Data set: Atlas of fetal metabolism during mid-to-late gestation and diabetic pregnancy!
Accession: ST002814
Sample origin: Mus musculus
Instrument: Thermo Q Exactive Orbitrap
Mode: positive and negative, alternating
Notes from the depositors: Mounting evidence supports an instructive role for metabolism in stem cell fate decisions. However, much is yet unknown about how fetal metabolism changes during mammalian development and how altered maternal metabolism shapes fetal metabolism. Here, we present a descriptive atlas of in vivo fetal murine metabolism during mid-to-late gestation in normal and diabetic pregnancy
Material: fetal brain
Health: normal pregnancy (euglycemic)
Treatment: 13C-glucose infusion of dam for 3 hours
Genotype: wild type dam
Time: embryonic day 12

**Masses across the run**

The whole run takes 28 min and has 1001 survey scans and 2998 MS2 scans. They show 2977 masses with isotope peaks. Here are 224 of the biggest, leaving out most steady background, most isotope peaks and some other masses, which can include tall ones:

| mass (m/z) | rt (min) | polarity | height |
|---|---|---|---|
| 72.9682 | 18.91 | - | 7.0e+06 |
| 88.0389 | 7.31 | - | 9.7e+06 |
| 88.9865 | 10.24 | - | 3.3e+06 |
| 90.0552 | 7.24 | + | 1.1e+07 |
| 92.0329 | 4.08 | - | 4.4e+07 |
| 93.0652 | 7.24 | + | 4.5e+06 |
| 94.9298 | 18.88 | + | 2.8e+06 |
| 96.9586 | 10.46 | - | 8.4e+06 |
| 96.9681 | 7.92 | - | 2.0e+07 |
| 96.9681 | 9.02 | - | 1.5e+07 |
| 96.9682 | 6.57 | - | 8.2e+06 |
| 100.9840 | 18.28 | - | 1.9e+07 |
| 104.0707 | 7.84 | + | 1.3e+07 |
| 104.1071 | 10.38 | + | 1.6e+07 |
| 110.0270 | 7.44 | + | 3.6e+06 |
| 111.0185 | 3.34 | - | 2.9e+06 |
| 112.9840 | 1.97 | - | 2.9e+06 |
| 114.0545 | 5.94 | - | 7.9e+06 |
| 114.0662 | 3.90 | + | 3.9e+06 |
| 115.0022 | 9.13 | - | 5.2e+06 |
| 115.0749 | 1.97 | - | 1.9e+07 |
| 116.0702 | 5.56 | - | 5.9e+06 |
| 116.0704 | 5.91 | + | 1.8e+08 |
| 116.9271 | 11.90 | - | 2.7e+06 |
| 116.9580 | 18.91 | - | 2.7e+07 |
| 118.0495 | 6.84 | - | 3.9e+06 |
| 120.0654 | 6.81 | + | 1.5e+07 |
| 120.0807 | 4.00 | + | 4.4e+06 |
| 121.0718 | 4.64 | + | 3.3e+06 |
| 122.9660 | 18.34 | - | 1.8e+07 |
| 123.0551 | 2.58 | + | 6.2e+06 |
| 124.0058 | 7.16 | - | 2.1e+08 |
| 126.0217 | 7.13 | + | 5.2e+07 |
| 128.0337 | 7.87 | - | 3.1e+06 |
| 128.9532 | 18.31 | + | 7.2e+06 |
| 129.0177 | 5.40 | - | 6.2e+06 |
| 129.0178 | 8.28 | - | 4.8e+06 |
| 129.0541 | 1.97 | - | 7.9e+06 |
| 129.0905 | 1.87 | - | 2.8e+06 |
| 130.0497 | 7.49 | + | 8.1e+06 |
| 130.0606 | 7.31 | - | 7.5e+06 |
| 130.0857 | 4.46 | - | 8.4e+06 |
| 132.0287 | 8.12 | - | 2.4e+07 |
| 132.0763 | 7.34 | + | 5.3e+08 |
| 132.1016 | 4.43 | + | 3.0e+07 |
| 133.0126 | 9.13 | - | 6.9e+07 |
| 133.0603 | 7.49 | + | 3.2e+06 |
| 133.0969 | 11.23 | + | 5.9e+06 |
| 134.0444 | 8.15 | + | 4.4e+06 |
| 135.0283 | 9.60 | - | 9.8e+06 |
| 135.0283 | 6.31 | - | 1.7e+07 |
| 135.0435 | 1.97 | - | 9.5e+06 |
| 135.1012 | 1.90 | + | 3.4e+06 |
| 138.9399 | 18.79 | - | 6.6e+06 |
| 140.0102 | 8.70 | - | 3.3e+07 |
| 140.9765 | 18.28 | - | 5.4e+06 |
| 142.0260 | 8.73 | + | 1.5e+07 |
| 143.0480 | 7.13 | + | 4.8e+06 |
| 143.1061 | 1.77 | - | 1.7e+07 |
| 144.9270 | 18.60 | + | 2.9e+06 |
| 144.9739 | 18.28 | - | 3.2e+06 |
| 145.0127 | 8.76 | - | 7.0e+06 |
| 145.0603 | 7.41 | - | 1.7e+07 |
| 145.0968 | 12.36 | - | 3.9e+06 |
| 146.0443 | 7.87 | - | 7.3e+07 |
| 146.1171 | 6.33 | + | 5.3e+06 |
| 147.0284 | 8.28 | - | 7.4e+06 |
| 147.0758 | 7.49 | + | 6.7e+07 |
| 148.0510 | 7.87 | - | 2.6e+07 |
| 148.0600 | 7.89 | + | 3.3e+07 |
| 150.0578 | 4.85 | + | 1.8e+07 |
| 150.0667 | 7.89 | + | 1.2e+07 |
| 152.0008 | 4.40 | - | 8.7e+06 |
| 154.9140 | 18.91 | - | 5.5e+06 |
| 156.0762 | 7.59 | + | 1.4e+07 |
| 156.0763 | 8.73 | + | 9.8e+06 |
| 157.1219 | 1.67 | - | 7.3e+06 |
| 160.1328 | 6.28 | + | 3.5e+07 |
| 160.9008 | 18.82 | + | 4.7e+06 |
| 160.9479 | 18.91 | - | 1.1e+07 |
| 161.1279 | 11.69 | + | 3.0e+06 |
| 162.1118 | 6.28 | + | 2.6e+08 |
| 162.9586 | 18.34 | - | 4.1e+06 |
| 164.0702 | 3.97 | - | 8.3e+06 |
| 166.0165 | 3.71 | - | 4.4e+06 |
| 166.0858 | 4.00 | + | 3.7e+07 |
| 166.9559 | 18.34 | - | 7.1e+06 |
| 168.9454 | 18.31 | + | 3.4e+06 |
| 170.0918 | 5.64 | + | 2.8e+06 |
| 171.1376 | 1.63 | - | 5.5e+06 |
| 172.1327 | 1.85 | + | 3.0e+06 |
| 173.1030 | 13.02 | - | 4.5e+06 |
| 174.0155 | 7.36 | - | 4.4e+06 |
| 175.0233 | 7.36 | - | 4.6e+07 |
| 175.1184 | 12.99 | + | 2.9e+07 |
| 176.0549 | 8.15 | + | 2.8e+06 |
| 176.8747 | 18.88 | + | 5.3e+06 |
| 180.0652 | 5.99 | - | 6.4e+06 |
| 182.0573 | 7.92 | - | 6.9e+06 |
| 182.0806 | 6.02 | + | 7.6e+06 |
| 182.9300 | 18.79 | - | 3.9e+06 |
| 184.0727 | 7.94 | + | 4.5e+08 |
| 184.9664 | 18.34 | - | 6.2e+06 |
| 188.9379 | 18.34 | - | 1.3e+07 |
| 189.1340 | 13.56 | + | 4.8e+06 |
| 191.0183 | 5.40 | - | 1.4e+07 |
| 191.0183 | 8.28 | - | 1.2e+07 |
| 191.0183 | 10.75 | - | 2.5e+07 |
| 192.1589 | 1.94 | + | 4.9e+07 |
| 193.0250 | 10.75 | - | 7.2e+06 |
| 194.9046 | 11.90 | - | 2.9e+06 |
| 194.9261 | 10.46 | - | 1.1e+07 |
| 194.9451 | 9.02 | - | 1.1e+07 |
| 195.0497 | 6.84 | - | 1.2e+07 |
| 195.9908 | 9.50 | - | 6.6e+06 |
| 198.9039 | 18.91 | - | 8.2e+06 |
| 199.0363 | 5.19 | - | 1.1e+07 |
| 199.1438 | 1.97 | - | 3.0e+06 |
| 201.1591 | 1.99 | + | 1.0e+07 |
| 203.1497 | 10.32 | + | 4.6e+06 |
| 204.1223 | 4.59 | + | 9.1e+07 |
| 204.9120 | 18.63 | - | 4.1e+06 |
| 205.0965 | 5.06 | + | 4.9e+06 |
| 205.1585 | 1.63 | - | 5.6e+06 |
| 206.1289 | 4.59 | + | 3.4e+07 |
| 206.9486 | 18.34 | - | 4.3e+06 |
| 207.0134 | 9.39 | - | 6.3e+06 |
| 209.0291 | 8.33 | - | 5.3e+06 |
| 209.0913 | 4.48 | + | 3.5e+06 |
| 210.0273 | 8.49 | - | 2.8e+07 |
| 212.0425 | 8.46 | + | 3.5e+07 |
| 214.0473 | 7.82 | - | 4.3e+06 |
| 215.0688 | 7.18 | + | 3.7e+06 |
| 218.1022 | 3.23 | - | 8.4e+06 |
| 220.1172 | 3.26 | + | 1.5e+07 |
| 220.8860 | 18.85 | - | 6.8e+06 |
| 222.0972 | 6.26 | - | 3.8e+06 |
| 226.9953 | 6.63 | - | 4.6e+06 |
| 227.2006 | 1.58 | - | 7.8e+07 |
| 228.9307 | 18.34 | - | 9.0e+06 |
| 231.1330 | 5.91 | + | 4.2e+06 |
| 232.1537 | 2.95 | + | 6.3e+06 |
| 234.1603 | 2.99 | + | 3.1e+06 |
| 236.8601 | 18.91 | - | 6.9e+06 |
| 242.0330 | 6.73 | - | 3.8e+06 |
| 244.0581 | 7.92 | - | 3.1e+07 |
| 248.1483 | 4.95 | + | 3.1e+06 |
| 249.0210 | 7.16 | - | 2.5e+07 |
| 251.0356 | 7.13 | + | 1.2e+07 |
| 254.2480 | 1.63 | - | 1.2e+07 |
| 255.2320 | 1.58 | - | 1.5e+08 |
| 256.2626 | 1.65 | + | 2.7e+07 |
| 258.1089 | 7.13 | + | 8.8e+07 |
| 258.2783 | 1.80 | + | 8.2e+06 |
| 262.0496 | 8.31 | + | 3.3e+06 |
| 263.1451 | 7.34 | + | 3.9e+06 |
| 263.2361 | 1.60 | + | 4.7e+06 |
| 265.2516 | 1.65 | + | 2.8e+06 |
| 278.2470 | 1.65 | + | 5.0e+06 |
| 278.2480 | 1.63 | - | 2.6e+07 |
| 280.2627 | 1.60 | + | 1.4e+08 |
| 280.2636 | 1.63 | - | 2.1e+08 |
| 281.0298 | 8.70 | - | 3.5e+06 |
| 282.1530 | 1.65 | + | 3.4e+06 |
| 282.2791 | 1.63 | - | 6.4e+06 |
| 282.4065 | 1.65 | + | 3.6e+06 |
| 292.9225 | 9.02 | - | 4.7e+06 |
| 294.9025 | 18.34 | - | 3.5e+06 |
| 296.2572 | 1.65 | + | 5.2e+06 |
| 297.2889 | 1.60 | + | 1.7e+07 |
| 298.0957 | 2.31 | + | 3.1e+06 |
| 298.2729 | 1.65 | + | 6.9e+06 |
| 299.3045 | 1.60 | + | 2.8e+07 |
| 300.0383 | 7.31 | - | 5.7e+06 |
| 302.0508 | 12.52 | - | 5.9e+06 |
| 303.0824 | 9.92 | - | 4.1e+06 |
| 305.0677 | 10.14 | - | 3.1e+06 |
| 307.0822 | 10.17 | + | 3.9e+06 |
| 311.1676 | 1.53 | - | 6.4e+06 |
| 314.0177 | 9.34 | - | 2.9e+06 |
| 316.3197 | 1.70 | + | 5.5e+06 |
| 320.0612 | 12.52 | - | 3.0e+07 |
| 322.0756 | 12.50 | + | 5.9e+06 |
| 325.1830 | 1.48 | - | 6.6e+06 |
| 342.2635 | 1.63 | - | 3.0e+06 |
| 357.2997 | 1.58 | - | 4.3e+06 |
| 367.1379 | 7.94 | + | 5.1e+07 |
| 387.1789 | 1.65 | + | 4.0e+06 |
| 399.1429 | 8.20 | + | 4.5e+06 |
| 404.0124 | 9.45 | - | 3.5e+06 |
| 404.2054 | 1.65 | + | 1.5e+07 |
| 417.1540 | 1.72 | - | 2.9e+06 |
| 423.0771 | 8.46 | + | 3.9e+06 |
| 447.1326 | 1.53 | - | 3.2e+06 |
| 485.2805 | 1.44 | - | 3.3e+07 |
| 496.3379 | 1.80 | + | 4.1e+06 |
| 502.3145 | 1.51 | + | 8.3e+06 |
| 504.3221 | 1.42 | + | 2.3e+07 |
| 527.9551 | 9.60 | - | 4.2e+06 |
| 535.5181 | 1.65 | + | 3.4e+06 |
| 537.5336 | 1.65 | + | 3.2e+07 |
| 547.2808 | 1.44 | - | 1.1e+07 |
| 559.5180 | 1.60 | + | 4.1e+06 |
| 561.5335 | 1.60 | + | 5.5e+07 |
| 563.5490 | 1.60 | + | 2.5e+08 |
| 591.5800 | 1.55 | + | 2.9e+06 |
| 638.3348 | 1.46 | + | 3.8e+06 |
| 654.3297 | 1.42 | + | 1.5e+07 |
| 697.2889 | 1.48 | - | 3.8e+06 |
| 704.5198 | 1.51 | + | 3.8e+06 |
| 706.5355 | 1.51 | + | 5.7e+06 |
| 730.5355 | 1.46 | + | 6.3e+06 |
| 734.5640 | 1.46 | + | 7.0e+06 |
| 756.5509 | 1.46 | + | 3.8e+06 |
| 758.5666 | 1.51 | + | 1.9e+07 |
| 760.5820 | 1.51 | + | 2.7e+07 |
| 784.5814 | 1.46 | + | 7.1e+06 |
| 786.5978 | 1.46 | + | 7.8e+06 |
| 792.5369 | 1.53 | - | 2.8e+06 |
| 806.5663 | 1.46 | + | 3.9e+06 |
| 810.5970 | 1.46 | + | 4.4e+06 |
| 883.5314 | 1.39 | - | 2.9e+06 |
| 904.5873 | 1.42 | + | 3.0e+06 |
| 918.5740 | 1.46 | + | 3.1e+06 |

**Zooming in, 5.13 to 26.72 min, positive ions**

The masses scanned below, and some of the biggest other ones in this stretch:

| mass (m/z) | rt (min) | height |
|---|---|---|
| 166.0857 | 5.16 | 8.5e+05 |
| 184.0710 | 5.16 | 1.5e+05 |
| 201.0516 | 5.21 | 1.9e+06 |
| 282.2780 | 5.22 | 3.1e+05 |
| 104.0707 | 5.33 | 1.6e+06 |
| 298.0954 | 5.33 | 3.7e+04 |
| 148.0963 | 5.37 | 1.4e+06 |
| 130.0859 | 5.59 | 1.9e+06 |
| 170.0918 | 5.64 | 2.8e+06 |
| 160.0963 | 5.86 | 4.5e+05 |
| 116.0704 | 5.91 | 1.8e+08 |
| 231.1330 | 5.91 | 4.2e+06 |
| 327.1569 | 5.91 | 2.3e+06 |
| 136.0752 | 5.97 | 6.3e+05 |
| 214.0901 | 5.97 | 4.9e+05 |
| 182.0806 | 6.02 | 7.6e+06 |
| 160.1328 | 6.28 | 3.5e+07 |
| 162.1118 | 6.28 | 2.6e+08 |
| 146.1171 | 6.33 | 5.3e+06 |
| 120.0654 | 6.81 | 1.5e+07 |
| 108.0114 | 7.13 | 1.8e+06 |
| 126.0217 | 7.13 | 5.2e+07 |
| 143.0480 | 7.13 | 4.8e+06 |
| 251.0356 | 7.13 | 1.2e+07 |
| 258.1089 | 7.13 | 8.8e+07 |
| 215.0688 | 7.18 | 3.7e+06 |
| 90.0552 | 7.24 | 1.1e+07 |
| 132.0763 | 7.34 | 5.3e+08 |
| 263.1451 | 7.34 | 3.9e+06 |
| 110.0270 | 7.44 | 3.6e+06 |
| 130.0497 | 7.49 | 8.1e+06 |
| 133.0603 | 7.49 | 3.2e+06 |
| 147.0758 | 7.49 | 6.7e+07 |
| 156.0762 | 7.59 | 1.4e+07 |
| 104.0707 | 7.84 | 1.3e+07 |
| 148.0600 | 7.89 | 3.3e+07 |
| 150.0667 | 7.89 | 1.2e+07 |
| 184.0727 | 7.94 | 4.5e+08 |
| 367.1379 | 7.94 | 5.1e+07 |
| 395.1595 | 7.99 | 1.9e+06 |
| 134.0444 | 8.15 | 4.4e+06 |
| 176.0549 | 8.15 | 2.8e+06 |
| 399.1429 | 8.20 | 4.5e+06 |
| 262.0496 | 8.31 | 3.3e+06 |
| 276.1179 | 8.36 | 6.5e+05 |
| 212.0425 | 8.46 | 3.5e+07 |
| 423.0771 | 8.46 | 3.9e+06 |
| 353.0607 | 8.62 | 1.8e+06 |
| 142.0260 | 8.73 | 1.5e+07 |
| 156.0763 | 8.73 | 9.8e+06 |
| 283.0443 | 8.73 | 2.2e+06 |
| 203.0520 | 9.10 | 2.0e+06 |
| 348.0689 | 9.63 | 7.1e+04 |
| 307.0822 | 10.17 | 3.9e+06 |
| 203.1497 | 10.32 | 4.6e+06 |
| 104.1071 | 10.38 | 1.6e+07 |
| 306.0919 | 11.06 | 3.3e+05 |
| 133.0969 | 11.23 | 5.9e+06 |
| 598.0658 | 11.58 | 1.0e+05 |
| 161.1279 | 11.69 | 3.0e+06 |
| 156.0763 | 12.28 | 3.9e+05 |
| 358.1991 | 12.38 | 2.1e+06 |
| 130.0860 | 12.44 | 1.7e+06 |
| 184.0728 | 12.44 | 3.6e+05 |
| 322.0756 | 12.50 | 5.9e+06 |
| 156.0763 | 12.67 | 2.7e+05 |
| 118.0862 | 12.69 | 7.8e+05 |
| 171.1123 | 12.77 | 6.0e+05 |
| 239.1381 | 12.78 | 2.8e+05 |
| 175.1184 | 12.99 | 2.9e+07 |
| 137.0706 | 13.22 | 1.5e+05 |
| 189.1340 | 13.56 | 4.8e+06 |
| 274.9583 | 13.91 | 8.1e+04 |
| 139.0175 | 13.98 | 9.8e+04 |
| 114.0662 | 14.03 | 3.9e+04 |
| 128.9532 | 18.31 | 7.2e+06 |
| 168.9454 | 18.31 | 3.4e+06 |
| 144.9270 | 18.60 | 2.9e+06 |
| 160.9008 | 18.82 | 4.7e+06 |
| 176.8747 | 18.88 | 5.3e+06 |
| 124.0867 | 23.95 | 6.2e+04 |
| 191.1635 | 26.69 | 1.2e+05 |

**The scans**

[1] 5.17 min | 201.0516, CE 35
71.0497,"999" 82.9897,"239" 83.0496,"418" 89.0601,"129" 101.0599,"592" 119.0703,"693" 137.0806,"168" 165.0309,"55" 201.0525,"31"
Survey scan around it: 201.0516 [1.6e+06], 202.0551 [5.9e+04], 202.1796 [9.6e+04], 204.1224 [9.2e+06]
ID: [M+H]+ of C5H13O6P, probably OCC(CO)(CO)COP(O)O.
Chance of each structure for C5H13O6P [M+H]+: OCC(CO)(CO)COP(O)O (0.72); none of these (0.28)
Peak formulas, by exact mass: 71.0497: C4H7O+; 82.9897: H4O3P+; 83.0496: C5H7O+; 89.0601: C4H9O2+; 101.0599: C5H9O2+; 119.0703: C5H11O3+ (piece *CC(CO)(CO)CO); 165.0309: C5H10O4P+ (2 H2O lost); 201.0525: C5H14O6P+ (precursor)

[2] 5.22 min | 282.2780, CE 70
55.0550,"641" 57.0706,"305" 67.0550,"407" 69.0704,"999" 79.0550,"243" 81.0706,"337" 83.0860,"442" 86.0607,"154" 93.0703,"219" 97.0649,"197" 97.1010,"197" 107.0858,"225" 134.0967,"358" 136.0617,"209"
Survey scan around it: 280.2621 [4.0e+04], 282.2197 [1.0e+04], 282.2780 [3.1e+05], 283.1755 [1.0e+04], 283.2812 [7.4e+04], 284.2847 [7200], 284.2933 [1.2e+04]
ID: Level 3: C18H35NO | [M+H]+ | FA 18:1 amide or isomer. Double-bond position and branching are not determined. (fatty acid amide).
Peak formulas, by exact mass: 55.0550: C4H7+; 57.0706: C4H9+; 67.0550: C5H7+; 69.0704: C5H9+; 79.0550: C6H7+; 81.0706: C6H9+; 83.0860: C6H11+; 93.0703: C7H9+

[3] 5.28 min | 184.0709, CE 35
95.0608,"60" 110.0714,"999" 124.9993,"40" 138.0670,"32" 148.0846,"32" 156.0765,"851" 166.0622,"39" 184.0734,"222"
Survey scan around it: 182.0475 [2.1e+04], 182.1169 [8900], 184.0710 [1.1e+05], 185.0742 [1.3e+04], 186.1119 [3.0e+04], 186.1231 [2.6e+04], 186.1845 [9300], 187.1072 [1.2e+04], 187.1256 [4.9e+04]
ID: [M+H]+ of C7H9N3O3, probably 2-formamido-3-(1H-imidazol-5-yl)propanoic acid, O=CNC(Cc1cnc[nH]1)C(=O)O. Likely class: Carboxylic acids and derivatives.
Chance of each structure for C7H9N3O3 [M+H]+: 2-formamido-3-(1H-imidazol-5-yl)propanoic acid, O=CNC(Cc1cnc[nH]1)C(=O)O (0.75); none of these (0.25)
Peak formulas, by exact mass: 95.0608: C5H7N2+ (C2H3NO3 lost); 110.0714: C5H8N3+ histidine immonium; 156.0765: C6H10N3O2+ (CO lost); 184.0734: C7H10N3O3+ (precursor)

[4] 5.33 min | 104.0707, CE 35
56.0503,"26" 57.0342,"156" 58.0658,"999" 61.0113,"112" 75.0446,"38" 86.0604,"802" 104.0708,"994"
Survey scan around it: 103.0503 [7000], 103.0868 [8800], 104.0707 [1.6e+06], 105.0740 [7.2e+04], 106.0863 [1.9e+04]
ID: Tentatively 3-aminoisobutanoic acid, CC(CN)C(=O)O (C4H9NO2, [M+H]+).
Chance of each structure for C4H9NO2 [M+H]+: 3-aminoisobutanoic acid, CC(CN)C(=O)O (0.70); none of these (0.30)
Peak formulas, by exact mass: 57.0342: C3H5O+ (CH5NO lost); 58.0658: C3H8N+ (CH2O2 lost); 86.0604: C4H8NO+ (H2O lost); 104.0708: C4H10NO2+ (precursor)

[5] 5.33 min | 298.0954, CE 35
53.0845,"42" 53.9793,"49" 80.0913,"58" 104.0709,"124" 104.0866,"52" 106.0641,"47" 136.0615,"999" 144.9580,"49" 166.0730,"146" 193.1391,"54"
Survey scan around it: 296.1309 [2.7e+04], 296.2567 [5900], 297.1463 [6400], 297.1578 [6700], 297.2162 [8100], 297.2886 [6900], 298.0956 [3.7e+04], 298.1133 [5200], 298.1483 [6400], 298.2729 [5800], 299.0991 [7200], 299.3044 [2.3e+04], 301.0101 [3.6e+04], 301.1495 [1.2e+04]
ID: Ion formula probably C11H16N5O3S+.
Chance of each structure for C11H15N5O3S [M+H]+: 5'-methylthioadenosine, CSCC1OC(n2cnc3c(N)ncnc32)C(O)C1O (0.26); none of these (0.74)
Peak formulas, by exact mass: 104.0709: C4H10NO2+; 106.0641: C7H8N+; 136.0615: C5H6N5+; 166.0730: C6H8N5O+

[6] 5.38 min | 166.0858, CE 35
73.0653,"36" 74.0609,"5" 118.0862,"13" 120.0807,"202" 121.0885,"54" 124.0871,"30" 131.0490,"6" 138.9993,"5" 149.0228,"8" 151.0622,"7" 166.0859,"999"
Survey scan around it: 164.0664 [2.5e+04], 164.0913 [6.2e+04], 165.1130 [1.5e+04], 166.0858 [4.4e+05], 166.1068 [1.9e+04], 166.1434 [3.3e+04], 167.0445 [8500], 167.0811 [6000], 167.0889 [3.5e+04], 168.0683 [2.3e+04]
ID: Tentatively 2-(4-aminophenyl)propanoic acid, CC(C(=O)O)c1ccc(N)cc1 (C9H11NO2, [M+H]+).
Chance of each structure for C9H11NO2 [M+H]+: 2-(4-aminophenyl)propanoic acid, CC(C(=O)O)c1ccc(N)cc1 (0.58); Phenylalanine, NC(Cc1ccccc1)C(=O)O (0.04); none of these (0.38)
Peak formulas, by exact mass: 73.0653: C4H9O+ (C5H3NO lost); 120.0807: C8H10N+ (CH2O2 lost); 121.0885: C8H11N+•; 166.0859: C9H12NO2+ (precursor)

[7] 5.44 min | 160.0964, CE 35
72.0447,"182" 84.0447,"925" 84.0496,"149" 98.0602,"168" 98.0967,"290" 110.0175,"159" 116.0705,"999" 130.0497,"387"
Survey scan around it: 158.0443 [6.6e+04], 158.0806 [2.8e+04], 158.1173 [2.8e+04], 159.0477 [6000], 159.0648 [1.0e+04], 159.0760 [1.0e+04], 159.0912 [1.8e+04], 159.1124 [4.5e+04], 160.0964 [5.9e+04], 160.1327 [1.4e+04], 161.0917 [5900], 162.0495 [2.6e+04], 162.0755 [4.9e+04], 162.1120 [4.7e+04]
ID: Likely formula C7H13NO3 ([M+H]+, ion C7H14NO3+).
Chance of each structure for C7H13NO3 [M+H]+: 3-hydroxy-2-(prop-2-enylamino)butanoic acid, C=CCNC(C(=O)O)C(C)O (0.07); 1-(1-hydroxyethyl)pyrrolidine-2-carboxylic acid, CC(O)N1CCCC1C(=O)O (0.04); none of these (0.89)
Peak formulas, by exact mass: 72.0447: C3H6NO+ (C4H8O2 lost); 84.0447: C4H6NO+ (C3H8O2 lost); 98.0602: C5H8NO+ (C2H6O2 lost); 98.0967: C6H12N+ (CH2O3 lost); 116.0705: C5H10NO2+ (C2H4O lost); 130.0497: C5H8NO3+ (C2H6 lost)

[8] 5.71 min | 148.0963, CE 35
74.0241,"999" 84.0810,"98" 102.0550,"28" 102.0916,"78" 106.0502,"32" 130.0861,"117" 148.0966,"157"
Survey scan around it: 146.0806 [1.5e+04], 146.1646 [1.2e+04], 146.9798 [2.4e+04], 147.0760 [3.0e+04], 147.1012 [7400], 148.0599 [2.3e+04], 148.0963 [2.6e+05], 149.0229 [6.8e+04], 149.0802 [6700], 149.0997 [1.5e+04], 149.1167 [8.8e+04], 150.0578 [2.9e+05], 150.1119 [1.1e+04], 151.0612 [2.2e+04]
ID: Composition C6H14NO3+; not identified further. Likely class: Carboxylic acids and derivatives.
Peak formulas, by exact mass: 74.0241: C2H4NO2+ (C4H10O lost); 84.0810: C5H10N+ (CH2O2 + H2O lost); 102.0916: C5H12NO+ (CH2O2 lost); 130.0861: C6H12NO2+ (H2O lost); 148.0966: C6H14NO3+ (precursor)

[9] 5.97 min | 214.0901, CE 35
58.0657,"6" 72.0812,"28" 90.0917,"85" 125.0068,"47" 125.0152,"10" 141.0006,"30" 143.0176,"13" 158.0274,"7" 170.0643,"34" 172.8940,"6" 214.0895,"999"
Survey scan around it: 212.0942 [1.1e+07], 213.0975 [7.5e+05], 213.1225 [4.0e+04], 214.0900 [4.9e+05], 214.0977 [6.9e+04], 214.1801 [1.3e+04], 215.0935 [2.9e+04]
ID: Ion formula probably C7H18NO4S+. The selected precursor is its M+2 isotope peak.

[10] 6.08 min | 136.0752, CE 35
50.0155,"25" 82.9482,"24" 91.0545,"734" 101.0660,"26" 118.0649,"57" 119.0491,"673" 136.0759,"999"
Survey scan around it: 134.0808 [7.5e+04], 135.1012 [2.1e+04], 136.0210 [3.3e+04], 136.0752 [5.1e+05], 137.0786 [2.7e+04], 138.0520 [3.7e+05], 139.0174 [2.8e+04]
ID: Composition C8H10NO+; not identified further. May be an in-source fragment.
Peak formulas, by exact mass: 91.0545: C7H7+ (CH3NO lost); 118.0649: C8H8N+ (H2O lost); 119.0491: C8H7O+ (NH3 lost); 136.0759: C8H10NO+ (precursor)

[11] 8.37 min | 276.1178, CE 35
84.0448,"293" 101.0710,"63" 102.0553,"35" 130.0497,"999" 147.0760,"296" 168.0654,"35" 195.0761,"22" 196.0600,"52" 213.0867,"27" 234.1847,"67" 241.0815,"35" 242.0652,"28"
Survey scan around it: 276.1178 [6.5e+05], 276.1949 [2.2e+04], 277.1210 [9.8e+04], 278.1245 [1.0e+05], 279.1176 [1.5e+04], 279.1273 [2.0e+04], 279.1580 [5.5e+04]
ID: Composition C10H18N3O6+; not identified further. Likely class: Carboxylic acids and derivatives.
Peak formulas, by exact mass: 84.0448: C4H6NO+; 101.0710: C4H9N2O+; 130.0497: C5H8NO3+; 147.0760: C5H11N2O3+; 196.0600: C9H10NO4+

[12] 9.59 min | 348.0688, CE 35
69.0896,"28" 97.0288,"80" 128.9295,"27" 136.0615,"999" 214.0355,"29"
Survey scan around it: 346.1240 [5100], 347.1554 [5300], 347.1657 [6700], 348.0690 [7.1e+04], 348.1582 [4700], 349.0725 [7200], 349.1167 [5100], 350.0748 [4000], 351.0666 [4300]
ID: Likely formula C10H14N5O7P ([M+H]+, ion C10H15N5O7P+).
Chance of each structure for C10H14N5O7P [M+H]+: adenosine 5'-monophosphate, Nc1ncnc2c1ncn2C1OC(COP(=O)(O)O)C(O)C1O (0.44); 2'-Adenylic acid, Nc1ncnc2c1ncn2C1OC(CO)C(O)C1OP(=O)(O)O (0.09); none of these (0.47)
Peak formulas, by exact mass: 97.0288: C5H5O2+; 136.0615: C5H6N5+

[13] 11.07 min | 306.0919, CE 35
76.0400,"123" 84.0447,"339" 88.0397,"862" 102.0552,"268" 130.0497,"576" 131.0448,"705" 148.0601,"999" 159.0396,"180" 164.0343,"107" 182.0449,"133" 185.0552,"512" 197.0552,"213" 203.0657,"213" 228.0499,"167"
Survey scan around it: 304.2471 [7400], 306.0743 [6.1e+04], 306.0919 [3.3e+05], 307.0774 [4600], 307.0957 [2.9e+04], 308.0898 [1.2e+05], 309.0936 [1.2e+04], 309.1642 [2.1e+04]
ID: Likely formula C10H15N3O8 ([M+H]+, ion C10H16N3O8+). Likely class: Carboxylic acids and derivatives.
Chance of each structure for C10H15N3O8 [M+H]+: NC(=O)NC(CC(=O)O)C(=O)NC(CCC(=O)O)C(=O)O (in silico) (0.23); none of these (0.77)
Peak formulas, by exact mass: 76.0400: C2H6NO2+; 84.0447: C4H6NO+; 88.0397: C3H6NO2+; 102.0552: C4H8NO2+; 130.0497: C5H8NO3+; 131.0448: C4H7N2O3+; 148.0601: C5H10NO4+; 159.0396: C5H7N2O4+; 164.0343: C8H6NO3+; 182.0449: C8H8NO4+; 185.0552: C7H9N2O4+; 197.0552: C8H9N2O4+; 203.0657: C7H11N2O5+; 228.0499: C9H10NO6+ (CH6N2O2 lost)

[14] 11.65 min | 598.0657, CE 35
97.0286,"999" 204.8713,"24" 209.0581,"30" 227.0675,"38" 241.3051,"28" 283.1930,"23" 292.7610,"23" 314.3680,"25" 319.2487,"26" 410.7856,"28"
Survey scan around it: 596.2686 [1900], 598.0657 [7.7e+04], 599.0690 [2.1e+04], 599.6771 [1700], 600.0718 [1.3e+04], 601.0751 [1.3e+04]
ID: Likely formula C15H22N2O18P2 ([M+NH4]+, ion C15H26N3O18P2+). Likely class: Pyrimidine nucleotides.
Peak formulas, by exact mass: 97.0286: C5H5O2+

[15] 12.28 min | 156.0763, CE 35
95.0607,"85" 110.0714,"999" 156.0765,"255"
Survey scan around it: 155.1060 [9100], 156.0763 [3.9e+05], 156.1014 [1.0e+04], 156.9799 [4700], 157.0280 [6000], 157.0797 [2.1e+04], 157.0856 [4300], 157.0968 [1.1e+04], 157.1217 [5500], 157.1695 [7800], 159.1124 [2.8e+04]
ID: Best structure, with high confidence: histidine, NC(Cc1c[nH]cn1)C(=O)O (C6H9N3O2, [M+H]+). Likely class: Carboxylic acids and derivatives.
Chance of each structure for C6H9N3O2 [M+H]+: histidine, NC(Cc1c[nH]cn1)C(=O)O (0.90); none of these (0.10)
Peak formulas, by exact mass: 95.0607: C5H7N2+ (CH3NO2 lost); 110.0714: C5H8N3+ histidine immonium; 156.0765: C6H10N3O2+ (precursor)

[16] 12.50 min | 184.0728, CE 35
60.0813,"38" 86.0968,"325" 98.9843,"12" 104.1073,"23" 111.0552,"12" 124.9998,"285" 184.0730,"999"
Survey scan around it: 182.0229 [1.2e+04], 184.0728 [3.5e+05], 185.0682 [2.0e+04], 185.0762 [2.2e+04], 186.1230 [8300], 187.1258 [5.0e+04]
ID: Composition C5H15NO4P+; not identified further.
Peak formulas, by exact mass: 60.0813: C3H10N+; 86.0968: C5H12N+ (H3PO4 lost); 104.1073: C5H14NO+ (HPO3 lost); 124.9998: C2H6O4P+ (C3H9N lost); 184.0730: C5H15NO4P+ (precursor)

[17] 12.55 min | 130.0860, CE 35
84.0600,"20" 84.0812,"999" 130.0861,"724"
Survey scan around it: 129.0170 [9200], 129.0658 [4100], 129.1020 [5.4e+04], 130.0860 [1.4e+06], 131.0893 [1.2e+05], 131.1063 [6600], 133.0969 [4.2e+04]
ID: Composition C6H12NO2+; not identified further.
Peak formulas, by exact mass: 84.0812: C5H10N+ (CH2O2 lost); 130.0861: C6H12NO2+ (precursor)

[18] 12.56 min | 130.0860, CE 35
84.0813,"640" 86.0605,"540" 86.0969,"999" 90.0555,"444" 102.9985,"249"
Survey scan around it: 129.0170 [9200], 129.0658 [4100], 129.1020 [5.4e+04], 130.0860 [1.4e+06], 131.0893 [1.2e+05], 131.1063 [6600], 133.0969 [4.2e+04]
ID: Composition C6H12NO2+; not identified further.
Peak formulas, by exact mass: 84.0813: C5H10N+ (CH2O2 lost); 86.0605: C4H8NO+ (C2H4O lost); 86.0969: C5H12N+ (CO2 lost); 90.0555: C3H8NO2+ (C3H4 lost)

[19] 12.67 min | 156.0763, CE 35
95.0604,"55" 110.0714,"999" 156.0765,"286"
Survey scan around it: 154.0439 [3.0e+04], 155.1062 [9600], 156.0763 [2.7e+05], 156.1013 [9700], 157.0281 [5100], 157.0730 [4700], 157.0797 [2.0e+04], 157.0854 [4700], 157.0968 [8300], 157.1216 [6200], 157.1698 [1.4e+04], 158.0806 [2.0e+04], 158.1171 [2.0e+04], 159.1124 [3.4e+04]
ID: Best structure, with high confidence: histidine, NC(Cc1c[nH]cn1)C(=O)O (C6H9N3O2, [M+H]+). Likely class: Carboxylic acids and derivatives.
Chance of each structure for C6H9N3O2 [M+H]+: histidine, NC(Cc1c[nH]cn1)C(=O)O (0.90); none of these (0.10)
Peak formulas, by exact mass: 95.0604: C5H7N2+ (CH3NO2 lost); 110.0714: C5H8N3+ histidine immonium; 156.0765: C6H10N3O2+ (precursor)

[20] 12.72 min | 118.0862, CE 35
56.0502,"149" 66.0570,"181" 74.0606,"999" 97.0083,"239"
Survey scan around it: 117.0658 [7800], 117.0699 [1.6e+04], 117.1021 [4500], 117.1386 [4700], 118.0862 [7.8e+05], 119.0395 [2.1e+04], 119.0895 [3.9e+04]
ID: Composition C5H12NO2+; not identified further.
Peak formulas, by exact mass: 56.0502: C3H6N+ (C2H6O2 lost); 74.0606: C3H8NO+ (C2H4O lost)

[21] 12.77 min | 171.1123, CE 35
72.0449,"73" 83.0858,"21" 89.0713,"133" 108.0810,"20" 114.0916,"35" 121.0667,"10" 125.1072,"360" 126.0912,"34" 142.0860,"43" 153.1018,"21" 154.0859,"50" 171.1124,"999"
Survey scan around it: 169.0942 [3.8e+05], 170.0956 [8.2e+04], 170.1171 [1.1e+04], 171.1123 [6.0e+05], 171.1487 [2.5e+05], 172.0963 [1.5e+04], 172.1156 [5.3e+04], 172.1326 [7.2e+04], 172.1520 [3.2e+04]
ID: Composition C8H15N2O2+; not identified further.
Chance of each structure for C8H14N2O2 [M+H]+: 1,5-diazecane-2,6-dione, O=C1CCCCNC(=O)CCN1 (0.10); none of these (0.90)
Peak formulas, by exact mass: 72.0449: C3H6NO+ (C5H9NO lost); 83.0858: C6H11+ (C2H4N2O2 lost); 89.0713: C3H9N2O+ (C5H6O lost); 108.0810: C7H10N+ (CH5NO2 lost); 114.0916: C6H12NO+ (C2H3NO lost); 125.1072: C7H13N2+ (CH2O2 lost); 126.0912: C7H12NO+ (CH3NO lost); 142.0860: C7H12NO2+ (CH3N lost); 153.1018: C8H13N2O+ (H2O lost); 154.0859: C8H12NO2+ (NH3 lost); 171.1124: C8H15N2O2+ (precursor)

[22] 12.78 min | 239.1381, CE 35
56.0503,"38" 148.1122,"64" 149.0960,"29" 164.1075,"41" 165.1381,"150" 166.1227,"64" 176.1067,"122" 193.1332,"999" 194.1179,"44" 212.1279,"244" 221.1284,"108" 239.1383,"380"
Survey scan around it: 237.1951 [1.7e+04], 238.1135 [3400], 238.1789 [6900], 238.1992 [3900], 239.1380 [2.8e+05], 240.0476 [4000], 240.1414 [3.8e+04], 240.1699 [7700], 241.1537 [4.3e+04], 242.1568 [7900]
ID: Composition C12H19N2O3+; not identified further. Likely class: Carboxylic acids and derivatives.
Chance of each structure for C12H18N2O3 [M+H]+: O=C(O)C1C2CNCC(C2)C2CCCC(=O)N21 (0.04); 2-amino-6-(2-formyl-5-methylpyrrol-1-yl)hexanoic acid, Cc1ccc(C=O)n1CCCCC(N)C(=O)O (in silico) (0.04); O=C(O)C1CC2(CN1)CC1(CCCC1)NC2=O (0.03); none of these (0.89)
Peak formulas, by exact mass: 148.1122: C10H14N+ (C2H5NO3 lost); 164.1075: C10H14NO+ (C2H5NO2 lost); 165.1381: C10H17N2+ (C2H2O3 lost); 166.1227: C10H16NO+ (C2H3NO2 lost); 176.1067: C11H14NO+ (CH5NO2 lost); 193.1332: C11H17N2O+ (CH2O2 lost); 194.1179: C11H16NO2+ (CH3NO lost); 212.1279: C11H18NO3+ (HCN lost); 221.1284: C12H17N2O2+ (H2O lost); 239.1383: C12H19N2O3+ (precursor)

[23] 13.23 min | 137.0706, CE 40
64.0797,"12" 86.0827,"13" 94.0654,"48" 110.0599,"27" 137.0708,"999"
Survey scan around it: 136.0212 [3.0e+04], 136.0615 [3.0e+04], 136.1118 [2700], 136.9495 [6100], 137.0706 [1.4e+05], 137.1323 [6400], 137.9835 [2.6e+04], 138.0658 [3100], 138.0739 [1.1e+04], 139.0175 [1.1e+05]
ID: Composition C7H9N2O+; not identified further.
Peak formulas, by exact mass: 94.0654: C6H8N+ (HNCO lost); 110.0599: C6H8NO+ (HCN lost); 137.0708: C7H9N2O+ (precursor)

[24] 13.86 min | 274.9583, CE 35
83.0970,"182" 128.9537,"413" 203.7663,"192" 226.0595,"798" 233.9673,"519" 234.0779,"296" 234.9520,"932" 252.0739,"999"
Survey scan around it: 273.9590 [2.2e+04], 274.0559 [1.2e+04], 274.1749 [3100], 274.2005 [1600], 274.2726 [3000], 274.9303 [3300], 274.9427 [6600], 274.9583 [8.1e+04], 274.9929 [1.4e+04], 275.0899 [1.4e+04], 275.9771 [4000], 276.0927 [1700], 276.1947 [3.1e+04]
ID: Likely inorganic or metal-containing ion. A better scan would help confirm this.

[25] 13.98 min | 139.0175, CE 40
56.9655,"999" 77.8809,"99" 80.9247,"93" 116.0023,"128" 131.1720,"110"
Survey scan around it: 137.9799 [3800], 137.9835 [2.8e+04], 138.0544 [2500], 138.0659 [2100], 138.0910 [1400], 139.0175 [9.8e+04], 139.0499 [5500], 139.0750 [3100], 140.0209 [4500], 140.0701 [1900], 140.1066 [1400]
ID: Likely inorganic or metal-containing ion.

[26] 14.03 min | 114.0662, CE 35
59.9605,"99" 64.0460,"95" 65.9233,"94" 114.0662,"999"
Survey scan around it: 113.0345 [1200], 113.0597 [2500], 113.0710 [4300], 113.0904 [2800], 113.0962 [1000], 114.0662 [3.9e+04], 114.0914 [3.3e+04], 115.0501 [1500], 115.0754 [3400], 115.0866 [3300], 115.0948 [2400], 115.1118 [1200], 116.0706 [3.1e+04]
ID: Ion formula probably C4H8N3O+. A better scan would help confirm this.

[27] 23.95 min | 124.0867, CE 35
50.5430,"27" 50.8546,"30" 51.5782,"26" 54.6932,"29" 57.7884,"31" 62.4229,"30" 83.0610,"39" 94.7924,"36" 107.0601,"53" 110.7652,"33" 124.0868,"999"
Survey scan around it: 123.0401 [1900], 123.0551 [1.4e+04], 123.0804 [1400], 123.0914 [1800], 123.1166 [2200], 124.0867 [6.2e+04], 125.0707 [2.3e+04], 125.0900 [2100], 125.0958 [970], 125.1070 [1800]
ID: Composition C6H10N3+; not identified further.

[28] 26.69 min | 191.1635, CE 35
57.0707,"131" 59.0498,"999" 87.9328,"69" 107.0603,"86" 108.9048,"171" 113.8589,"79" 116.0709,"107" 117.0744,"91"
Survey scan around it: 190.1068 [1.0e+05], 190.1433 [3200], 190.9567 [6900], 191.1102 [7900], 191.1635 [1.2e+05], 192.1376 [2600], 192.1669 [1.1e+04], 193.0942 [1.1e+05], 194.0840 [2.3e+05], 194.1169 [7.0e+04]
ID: Likely formula C10H22O3 ([M+H]+, ion C10H23O3+). Likely class: Organooxygen compounds. A better scan would help confirm this.
Peak formulas, by exact mass: 57.0707: C4H9+; 59.0498: C3H7O+

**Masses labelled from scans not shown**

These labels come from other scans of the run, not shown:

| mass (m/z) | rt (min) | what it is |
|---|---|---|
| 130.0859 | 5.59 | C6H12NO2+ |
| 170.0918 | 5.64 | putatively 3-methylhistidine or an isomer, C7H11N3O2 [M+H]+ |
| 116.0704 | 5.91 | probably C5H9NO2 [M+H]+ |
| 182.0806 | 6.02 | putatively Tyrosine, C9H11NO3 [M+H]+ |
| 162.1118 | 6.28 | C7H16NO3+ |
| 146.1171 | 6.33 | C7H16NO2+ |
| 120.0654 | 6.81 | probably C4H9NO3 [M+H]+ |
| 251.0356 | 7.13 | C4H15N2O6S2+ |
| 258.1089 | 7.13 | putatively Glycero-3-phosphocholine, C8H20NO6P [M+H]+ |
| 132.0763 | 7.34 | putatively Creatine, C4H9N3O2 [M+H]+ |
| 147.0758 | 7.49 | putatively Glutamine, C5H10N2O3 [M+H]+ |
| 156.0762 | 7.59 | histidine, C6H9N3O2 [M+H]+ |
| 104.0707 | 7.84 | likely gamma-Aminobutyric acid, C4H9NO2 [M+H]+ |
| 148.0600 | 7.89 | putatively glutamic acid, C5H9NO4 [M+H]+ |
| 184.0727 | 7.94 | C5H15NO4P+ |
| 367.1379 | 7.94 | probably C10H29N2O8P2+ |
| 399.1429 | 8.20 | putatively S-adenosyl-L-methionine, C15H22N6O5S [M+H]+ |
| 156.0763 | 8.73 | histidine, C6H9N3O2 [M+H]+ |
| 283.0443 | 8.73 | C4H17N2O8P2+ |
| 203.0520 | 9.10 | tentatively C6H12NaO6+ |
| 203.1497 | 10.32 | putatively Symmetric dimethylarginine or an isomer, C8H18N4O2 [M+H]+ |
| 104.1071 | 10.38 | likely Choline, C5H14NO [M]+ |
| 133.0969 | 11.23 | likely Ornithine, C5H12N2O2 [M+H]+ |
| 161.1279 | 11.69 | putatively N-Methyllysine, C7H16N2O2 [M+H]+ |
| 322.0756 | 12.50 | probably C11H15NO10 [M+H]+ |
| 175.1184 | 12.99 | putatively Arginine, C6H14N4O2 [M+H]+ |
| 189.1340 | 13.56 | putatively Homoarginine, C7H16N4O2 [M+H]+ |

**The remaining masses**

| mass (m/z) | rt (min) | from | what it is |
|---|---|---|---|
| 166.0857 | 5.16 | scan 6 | tentatively 2-(4-aminophenyl)propanoic acid, C9H11NO2 [M+H]+ |
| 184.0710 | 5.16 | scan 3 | likely 2-formamido-3-(1H-imidazol-5-yl)propanoic acid, C7H9N3O3 [M+H]+ |
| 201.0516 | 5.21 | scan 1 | likely OCC(CO)(CO)COP(O)O, C5H13O6P [M+H]+, usually a lab contaminant |
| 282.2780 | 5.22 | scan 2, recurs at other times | tentatively FA 18:1 amide or an isomer, C18H35NO [M+H]+, usually a lab contaminant (perhaps background, or a peak's tail) |
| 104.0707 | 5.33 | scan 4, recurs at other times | tentatively 3-aminoisobutanoic acid, C4H9NO2 [M+H]+ (perhaps background, or a peak's tail) |
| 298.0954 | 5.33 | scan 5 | tentatively C11H16N5O3S+ |
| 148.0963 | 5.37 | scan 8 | C6H14NO3+ |
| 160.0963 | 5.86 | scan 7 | probably C7H13NO3 [M+H]+ |
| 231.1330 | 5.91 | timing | probably [2M+H]+ of the molecule that gives 116.0704 (C5H9NO2) |
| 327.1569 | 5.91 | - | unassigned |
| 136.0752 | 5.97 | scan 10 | C8H10NO+ |
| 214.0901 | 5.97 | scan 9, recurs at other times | perhaps an isotope peak of C7H18NO4S+ (perhaps background, or a peak's tail) |
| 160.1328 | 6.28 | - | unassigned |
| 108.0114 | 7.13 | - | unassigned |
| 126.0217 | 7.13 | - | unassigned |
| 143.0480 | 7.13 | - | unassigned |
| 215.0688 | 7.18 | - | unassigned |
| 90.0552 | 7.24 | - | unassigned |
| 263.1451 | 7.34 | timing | probably [2M+H]+ of the molecule that gives 132.0763 (putatively Creatine) |
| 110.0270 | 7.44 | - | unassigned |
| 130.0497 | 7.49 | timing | probably [M+H-NH3]+ of the molecule that gives 147.0758 (putatively Glutamine) |
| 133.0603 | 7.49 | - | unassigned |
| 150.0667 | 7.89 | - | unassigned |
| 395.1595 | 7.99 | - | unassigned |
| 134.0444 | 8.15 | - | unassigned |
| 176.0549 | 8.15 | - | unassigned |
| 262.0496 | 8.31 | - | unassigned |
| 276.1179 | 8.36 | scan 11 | C10H18N3O6+ |
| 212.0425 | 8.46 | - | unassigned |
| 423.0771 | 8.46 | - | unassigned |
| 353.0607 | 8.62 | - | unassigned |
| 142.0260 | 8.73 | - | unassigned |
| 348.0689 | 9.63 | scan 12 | probably C10H14N5O7P [M+H]+ |
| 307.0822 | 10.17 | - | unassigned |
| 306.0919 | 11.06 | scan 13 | probably C10H15N3O8 [M+H]+ |
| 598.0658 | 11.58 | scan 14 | probably C15H22N2O18P2 [M+NH4]+ |
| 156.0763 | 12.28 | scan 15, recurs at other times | histidine, C6H9N3O2 [M+H]+ (perhaps background, or a peak's tail) |
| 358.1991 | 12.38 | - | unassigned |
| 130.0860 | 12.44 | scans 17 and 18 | C6H12NO2+ |
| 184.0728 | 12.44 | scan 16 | C5H15NO4P+ |
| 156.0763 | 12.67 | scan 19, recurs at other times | histidine, C6H9N3O2 [M+H]+ (perhaps background, or a peak's tail) |
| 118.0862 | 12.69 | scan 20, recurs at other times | C5H12NO2+ (perhaps background, or a peak's tail) |
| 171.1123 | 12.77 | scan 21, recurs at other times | C8H15N2O2+ (perhaps background, or a peak's tail) |
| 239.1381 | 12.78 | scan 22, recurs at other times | C12H19N2O3+ (perhaps background, or a peak's tail) |
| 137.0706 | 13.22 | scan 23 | C7H9N2O+ |
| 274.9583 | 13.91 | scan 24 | probably an inorganic or metal-containing ion |
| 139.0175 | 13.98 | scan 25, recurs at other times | probably an inorganic or metal-containing ion (perhaps background, or a peak's tail) |
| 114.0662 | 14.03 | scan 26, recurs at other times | tentatively C4H8N3O+ (perhaps background, or a peak's tail) |
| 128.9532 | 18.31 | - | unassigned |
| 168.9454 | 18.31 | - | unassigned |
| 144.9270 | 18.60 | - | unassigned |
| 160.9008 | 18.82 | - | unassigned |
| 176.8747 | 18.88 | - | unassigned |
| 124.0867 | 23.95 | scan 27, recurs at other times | probably C6H10N3+ (perhaps background, or a peak's tail) |
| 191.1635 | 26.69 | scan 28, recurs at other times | probably C10H22O3 [M+H]+ (perhaps background, or a peak's tail) |

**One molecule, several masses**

- At 5.91 min, 2 masses probably come from one molecule, C5H9NO2: 116.0704 [M+H]+ and 231.1330 [2M+H]+.
- At 7.34 min, 2 masses probably come from one molecule, putatively Creatine (C4H9N3O2): 132.0763 [M+H]+ and 263.1451 [2M+H]+.
- At 7.49 min, 2 masses probably come from one molecule, putatively Glutamine (C5H10N2O3): 147.0758 [M+H]+ and 130.0497 [M+H-NH3]+.